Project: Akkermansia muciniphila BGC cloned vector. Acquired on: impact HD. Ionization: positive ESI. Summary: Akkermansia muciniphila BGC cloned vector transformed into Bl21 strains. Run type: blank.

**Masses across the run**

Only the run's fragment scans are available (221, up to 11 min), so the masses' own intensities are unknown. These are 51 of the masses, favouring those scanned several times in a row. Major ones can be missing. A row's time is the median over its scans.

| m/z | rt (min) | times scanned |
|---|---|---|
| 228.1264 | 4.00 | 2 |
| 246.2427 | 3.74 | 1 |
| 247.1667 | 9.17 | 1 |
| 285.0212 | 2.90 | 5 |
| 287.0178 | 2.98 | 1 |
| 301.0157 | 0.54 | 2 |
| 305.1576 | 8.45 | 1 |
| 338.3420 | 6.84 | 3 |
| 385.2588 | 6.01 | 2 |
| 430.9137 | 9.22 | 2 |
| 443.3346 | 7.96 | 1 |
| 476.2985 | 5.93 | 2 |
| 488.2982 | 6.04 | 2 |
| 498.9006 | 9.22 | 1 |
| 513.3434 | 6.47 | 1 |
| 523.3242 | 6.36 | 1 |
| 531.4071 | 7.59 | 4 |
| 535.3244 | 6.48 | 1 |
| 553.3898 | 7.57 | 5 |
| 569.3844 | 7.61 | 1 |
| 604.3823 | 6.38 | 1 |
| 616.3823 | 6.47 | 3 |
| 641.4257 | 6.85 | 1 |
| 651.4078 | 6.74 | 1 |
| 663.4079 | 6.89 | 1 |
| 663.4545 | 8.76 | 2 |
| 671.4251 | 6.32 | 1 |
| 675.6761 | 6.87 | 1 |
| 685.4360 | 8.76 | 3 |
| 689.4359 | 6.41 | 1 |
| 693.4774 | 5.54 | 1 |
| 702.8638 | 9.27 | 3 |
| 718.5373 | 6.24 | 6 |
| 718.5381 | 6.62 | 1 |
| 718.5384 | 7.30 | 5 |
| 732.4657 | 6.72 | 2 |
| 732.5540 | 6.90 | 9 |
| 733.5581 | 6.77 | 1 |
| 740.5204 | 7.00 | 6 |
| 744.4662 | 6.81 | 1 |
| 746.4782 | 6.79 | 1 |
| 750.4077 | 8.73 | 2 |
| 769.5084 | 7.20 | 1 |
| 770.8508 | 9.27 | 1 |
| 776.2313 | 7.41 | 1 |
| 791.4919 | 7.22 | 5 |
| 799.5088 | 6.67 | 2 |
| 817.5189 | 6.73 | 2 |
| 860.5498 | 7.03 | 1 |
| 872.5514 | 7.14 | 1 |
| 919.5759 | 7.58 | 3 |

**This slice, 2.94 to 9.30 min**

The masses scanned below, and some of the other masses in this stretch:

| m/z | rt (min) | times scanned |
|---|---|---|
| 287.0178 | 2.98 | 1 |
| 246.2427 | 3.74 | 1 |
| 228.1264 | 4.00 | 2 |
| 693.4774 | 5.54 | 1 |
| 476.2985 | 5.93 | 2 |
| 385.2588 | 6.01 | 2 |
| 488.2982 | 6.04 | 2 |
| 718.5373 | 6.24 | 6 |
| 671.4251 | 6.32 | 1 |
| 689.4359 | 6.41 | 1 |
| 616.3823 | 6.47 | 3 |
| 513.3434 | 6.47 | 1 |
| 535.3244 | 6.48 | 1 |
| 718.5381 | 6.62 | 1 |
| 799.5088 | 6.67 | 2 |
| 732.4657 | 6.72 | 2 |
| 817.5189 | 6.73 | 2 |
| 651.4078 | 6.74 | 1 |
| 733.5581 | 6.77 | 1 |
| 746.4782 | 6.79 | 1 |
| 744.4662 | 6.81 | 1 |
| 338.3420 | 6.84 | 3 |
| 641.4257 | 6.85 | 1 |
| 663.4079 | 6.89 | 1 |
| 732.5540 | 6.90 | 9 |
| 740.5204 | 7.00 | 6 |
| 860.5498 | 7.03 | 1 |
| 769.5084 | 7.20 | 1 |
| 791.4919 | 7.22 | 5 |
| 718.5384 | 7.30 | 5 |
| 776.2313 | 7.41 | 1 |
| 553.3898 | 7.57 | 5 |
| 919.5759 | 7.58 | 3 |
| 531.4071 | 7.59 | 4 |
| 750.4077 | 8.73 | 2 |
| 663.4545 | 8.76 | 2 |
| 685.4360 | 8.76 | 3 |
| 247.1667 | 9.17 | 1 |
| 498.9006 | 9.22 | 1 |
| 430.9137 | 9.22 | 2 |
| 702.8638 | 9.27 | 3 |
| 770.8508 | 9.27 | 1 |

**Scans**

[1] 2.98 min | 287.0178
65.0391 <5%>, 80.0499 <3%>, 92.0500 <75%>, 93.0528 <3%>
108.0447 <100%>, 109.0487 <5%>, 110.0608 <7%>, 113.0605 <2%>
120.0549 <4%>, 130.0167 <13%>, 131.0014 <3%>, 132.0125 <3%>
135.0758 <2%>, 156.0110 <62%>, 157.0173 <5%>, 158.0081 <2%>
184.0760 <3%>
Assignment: Tentatively Sulfachloropyridazine, Nc1ccc(S(=O)(=O)Nc2ccc(Cl)nn2)cc1 (C10H9ClN4O2S, [M+H]+). What was isolated is the M+2 isotope of that ion.

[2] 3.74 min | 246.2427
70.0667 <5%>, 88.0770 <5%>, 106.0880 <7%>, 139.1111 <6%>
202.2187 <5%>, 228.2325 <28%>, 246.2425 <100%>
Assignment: C14H32NO2+; most likely C14H31NO2 as [M+H]+. No structure assigned.
Peaks: 88.0770: C4H10NO+; 228.2325: C14H30NO+ (H2O lost); 246.2425: C14H32NO2+ precursor
Chance of each structure: 0.15 2-[decyl(2-hydroxyethyl)amino]ethanol, CCCCCCCCCCN(CCO)CCO as [M+H]+; 0.03 Myristic acid, CCCCCCCCCCCCCC(=O)O as [M+NH4]+; 0.82 none of these

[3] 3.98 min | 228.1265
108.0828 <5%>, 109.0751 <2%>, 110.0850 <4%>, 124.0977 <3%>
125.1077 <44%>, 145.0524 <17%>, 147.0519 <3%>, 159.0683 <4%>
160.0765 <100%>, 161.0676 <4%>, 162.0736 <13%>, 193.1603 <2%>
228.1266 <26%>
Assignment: Small ions: 125.1077 C7H13N2+. Formula candidates: C11H19ClN3+, score 0.10. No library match.

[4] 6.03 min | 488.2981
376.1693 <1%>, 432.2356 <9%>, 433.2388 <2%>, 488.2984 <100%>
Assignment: Ion formula probably C26H43NNaO6+.
Peaks: 432.2356: C22H35NNaO6+ (C4H8 lost); 488.2984: C26H43NNaO6+ precursor

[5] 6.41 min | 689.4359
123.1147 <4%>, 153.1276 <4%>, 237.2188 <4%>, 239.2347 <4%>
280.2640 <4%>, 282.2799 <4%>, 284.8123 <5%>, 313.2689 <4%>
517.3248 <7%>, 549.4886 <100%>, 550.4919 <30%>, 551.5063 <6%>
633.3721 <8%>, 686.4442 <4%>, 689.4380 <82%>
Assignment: Ion formula probably C34H57N8O7+. This spectrum alone may not be enough to confirm it. Some main peaks are unassigned, so the spectrum may be mixed.

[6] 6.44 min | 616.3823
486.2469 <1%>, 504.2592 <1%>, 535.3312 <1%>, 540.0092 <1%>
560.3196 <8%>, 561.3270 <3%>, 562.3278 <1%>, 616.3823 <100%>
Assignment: Neutral losses: C4H8 to 560.3196. Formula candidates: C28H59NO11P+, score 0.23; C33H55NNaO8+, score 0.11. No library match.

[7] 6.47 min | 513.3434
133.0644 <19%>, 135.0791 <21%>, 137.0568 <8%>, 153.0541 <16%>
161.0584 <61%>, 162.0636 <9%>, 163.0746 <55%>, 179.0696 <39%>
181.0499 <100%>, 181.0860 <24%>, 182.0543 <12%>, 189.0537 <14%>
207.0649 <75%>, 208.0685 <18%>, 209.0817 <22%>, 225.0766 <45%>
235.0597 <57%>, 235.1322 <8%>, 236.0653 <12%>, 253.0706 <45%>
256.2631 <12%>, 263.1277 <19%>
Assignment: Ion formula probably C28H49O8+. This ion alone may not settle the call.
Peaks: 133.0644: C9H9O+; 181.0499: C9H9O4+; 181.0860: C10H13O3+; 207.0649: C11H11O4+; 209.0817: C11H13O4+; 225.0766: C11H13O5+; 253.0706: C12H13O6+; 263.1277: C15H19O4+

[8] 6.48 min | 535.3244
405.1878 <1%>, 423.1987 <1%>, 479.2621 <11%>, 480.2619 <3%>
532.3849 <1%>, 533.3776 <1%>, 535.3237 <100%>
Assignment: Ion formula probably C28H48NaO8+. A better scan would help confirm this.
Peaks: 405.1878: C20H30NaO7+; 423.1987: C20H32NaO8+; 479.2621: C24H40NaO8+ (C4H8 lost); 535.3237: C28H48NaO8+ precursor

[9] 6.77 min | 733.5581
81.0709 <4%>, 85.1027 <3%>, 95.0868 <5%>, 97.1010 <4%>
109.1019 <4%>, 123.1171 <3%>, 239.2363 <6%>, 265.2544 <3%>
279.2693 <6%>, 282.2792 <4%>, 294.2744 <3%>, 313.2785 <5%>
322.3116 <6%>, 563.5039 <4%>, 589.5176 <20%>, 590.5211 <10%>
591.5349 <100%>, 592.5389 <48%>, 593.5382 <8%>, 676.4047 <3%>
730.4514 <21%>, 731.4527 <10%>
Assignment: Ion formula probably C40H79NO8P+. What was isolated is the M+1 isotope of that ion.

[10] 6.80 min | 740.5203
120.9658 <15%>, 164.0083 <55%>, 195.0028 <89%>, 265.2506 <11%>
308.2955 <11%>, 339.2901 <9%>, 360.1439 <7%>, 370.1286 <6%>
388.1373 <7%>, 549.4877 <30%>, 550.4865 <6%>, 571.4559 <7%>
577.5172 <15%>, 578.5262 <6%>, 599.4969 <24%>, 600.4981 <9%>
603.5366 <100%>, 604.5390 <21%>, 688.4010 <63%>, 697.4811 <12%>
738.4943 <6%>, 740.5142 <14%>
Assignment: A weak lead: PE 34:1, C39H76NO8P, [M+Na]+.
Peaks: 164.0083: C2H8NNaO4P+; 195.0028: C3H9NaO6P+; 265.2506: C16H34NaO+; 308.2955: C20H38NO+; 339.2901: C21H39O3+; 550.4865: C34H64NO4+; 577.5172: C35H70NaO4+; 603.5366: C37H72NaO4+; 697.4811: C37H71NaO8P+ (C2H5N lost); 740.5142: C39H76NNaO8P+ precursor

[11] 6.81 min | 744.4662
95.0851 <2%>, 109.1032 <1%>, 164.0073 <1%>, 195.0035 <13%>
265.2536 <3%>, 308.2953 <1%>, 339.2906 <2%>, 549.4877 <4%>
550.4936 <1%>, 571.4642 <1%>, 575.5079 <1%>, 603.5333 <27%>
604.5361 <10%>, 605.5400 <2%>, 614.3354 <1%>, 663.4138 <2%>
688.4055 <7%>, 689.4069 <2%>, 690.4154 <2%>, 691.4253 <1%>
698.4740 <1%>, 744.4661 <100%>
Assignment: Neutral losses: C4H8 to 688.4055. Small ions: 95.0851 C7H11+. No formula scored well. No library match.

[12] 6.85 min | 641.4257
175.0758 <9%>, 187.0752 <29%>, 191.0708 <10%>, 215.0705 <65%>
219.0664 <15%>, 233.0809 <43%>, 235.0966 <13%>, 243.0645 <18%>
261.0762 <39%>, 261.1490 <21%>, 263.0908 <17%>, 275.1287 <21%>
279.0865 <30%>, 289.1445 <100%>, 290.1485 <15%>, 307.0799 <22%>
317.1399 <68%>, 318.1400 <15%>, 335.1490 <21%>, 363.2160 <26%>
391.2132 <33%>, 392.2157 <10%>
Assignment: Ion formula probably C35H61O10+. This ion alone may not settle the call.
Peaks: 175.0758: C11H11O2+; 187.0752: C12H11O2+; 191.0708: C11H11O3+; 215.0705: C13H11O3+; 219.0664: C12H11O4+; 233.0809: C13H13O4+; 235.0966: C13H15O4+; 261.0762: C14H13O5+; 261.1490: C16H21O3+; 275.1287: C16H19O4+; 279.0865: C14H15O6+; 289.1445: C17H21O4+; 317.1399: C18H21O5+; 335.1490: C18H23O6+

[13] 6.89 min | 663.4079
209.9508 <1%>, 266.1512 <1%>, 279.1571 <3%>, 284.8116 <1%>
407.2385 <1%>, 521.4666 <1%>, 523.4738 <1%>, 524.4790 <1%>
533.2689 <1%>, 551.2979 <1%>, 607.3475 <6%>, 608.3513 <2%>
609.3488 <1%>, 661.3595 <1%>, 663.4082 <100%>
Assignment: Ion formula probably C35H60NaO10+. A better scan would help confirm this.

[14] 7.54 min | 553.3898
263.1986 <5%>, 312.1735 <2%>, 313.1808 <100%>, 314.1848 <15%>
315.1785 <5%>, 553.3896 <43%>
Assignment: C30H58NaO5S+; most likely C30H58O5S as [M+Na]+. No structure assigned.
Peaks: 263.1986: C15H28NaO2+; 313.1808: C15H30NaO3S+; 553.3896: C30H58NaO5S+ precursor
Chance of each structure for C30H58O5S [M+Na]+: 0.37 Didodecyl 3,3'-sulphinylbispropionate, CCCCCCCCCCCCOC(=O)CC[S+]([O-])CCC(=O)OCCCCCCCCCCCC; 0.63 none of these

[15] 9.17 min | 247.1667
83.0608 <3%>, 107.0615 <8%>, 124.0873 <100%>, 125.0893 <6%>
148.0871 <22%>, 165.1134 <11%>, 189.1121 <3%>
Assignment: Ion formula probably C12H19N6+.
Peaks: 107.0615: C6H7N2+; 124.0873: C6H10N3+; 148.0871: C8H10N3+ (C4H9N3 lost); 165.1134: C8H13N4+ (C4H6N2 lost)

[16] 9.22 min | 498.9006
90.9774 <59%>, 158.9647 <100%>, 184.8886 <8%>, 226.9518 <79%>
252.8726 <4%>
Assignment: Likely salt cluster ion.

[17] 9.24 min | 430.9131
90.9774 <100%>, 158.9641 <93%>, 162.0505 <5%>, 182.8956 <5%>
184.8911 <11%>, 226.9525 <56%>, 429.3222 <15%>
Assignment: Likely salt cluster ion.

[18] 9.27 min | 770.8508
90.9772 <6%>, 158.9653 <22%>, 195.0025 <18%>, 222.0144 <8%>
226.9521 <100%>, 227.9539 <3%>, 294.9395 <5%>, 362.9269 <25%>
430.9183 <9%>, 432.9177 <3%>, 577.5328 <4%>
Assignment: Likely salt cluster ion. A better scan would help confirm this.

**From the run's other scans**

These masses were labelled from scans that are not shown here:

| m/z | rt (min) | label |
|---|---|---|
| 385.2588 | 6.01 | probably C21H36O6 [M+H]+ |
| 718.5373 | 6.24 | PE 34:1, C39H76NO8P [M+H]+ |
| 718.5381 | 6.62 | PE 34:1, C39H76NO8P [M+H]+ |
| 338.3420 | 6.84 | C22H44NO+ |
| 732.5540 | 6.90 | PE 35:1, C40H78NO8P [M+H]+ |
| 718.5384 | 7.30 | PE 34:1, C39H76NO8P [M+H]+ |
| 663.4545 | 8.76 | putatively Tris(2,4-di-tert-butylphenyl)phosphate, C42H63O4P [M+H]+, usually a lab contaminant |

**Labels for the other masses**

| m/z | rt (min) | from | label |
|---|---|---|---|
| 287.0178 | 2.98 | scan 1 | perhaps an isotope peak of C10H10ClN4O2S+ |
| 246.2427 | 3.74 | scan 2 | probably C14H31NO2 [M+H]+ |
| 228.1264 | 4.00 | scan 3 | not assigned |
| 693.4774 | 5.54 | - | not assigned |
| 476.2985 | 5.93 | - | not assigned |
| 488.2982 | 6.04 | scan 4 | tentatively C26H43NNaO6+ |
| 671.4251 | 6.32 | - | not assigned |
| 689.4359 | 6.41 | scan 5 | tentatively C34H57N8O7+ (the spectrum may be mixed) |
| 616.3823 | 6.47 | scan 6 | not assigned |
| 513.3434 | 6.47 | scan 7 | tentatively C28H49O8+ |
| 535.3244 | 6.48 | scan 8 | tentatively C28H48NaO8+ |
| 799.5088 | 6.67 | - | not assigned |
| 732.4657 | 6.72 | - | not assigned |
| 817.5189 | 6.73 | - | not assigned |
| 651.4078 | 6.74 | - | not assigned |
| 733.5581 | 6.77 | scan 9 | perhaps an isotope peak of C40H79NO8P+ |
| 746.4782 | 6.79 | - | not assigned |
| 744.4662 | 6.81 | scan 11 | not assigned |
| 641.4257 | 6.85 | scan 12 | tentatively C35H61O10+ |
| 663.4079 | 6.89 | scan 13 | tentatively C35H60NaO10+ |
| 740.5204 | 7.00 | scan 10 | tentatively PE 34:1, C39H76NO8P [M+Na]+ |
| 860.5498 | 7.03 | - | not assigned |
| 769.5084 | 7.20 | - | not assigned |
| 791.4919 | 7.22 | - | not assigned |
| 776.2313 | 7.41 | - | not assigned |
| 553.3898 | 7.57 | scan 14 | probably C30H58O5S [M+Na]+ |
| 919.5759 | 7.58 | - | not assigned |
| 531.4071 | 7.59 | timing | probably [M+H]+ of the molecule that gives 553.3898 (C30H58O5S) |
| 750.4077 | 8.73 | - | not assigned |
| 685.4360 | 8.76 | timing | probably [M+Na]+ of the molecule that gives 663.4545 (putatively Tris(2,4-di-tert-butylphenyl)phosphate), usually a lab contaminant |
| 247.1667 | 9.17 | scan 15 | tentatively C12H19N6+ |
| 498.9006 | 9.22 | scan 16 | probably a salt cluster ion |
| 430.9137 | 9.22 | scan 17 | probably a salt cluster ion |
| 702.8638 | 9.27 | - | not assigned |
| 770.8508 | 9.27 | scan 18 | probably a salt cluster ion |

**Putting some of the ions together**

- At 7.57 min, 2 masses probably come from one molecule, C30H58O5S: 553.3898 [M+Na]+ and 531.4071 [M+H]+.
- At 8.76 min, 2 masses probably come from one molecule, putatively Tris(2,4-di-tert-butylphenyl)phosphate (C42H63O4P), usually a lab contaminant: 663.4545 [M+H]+ and 685.4360 [M+Na]+.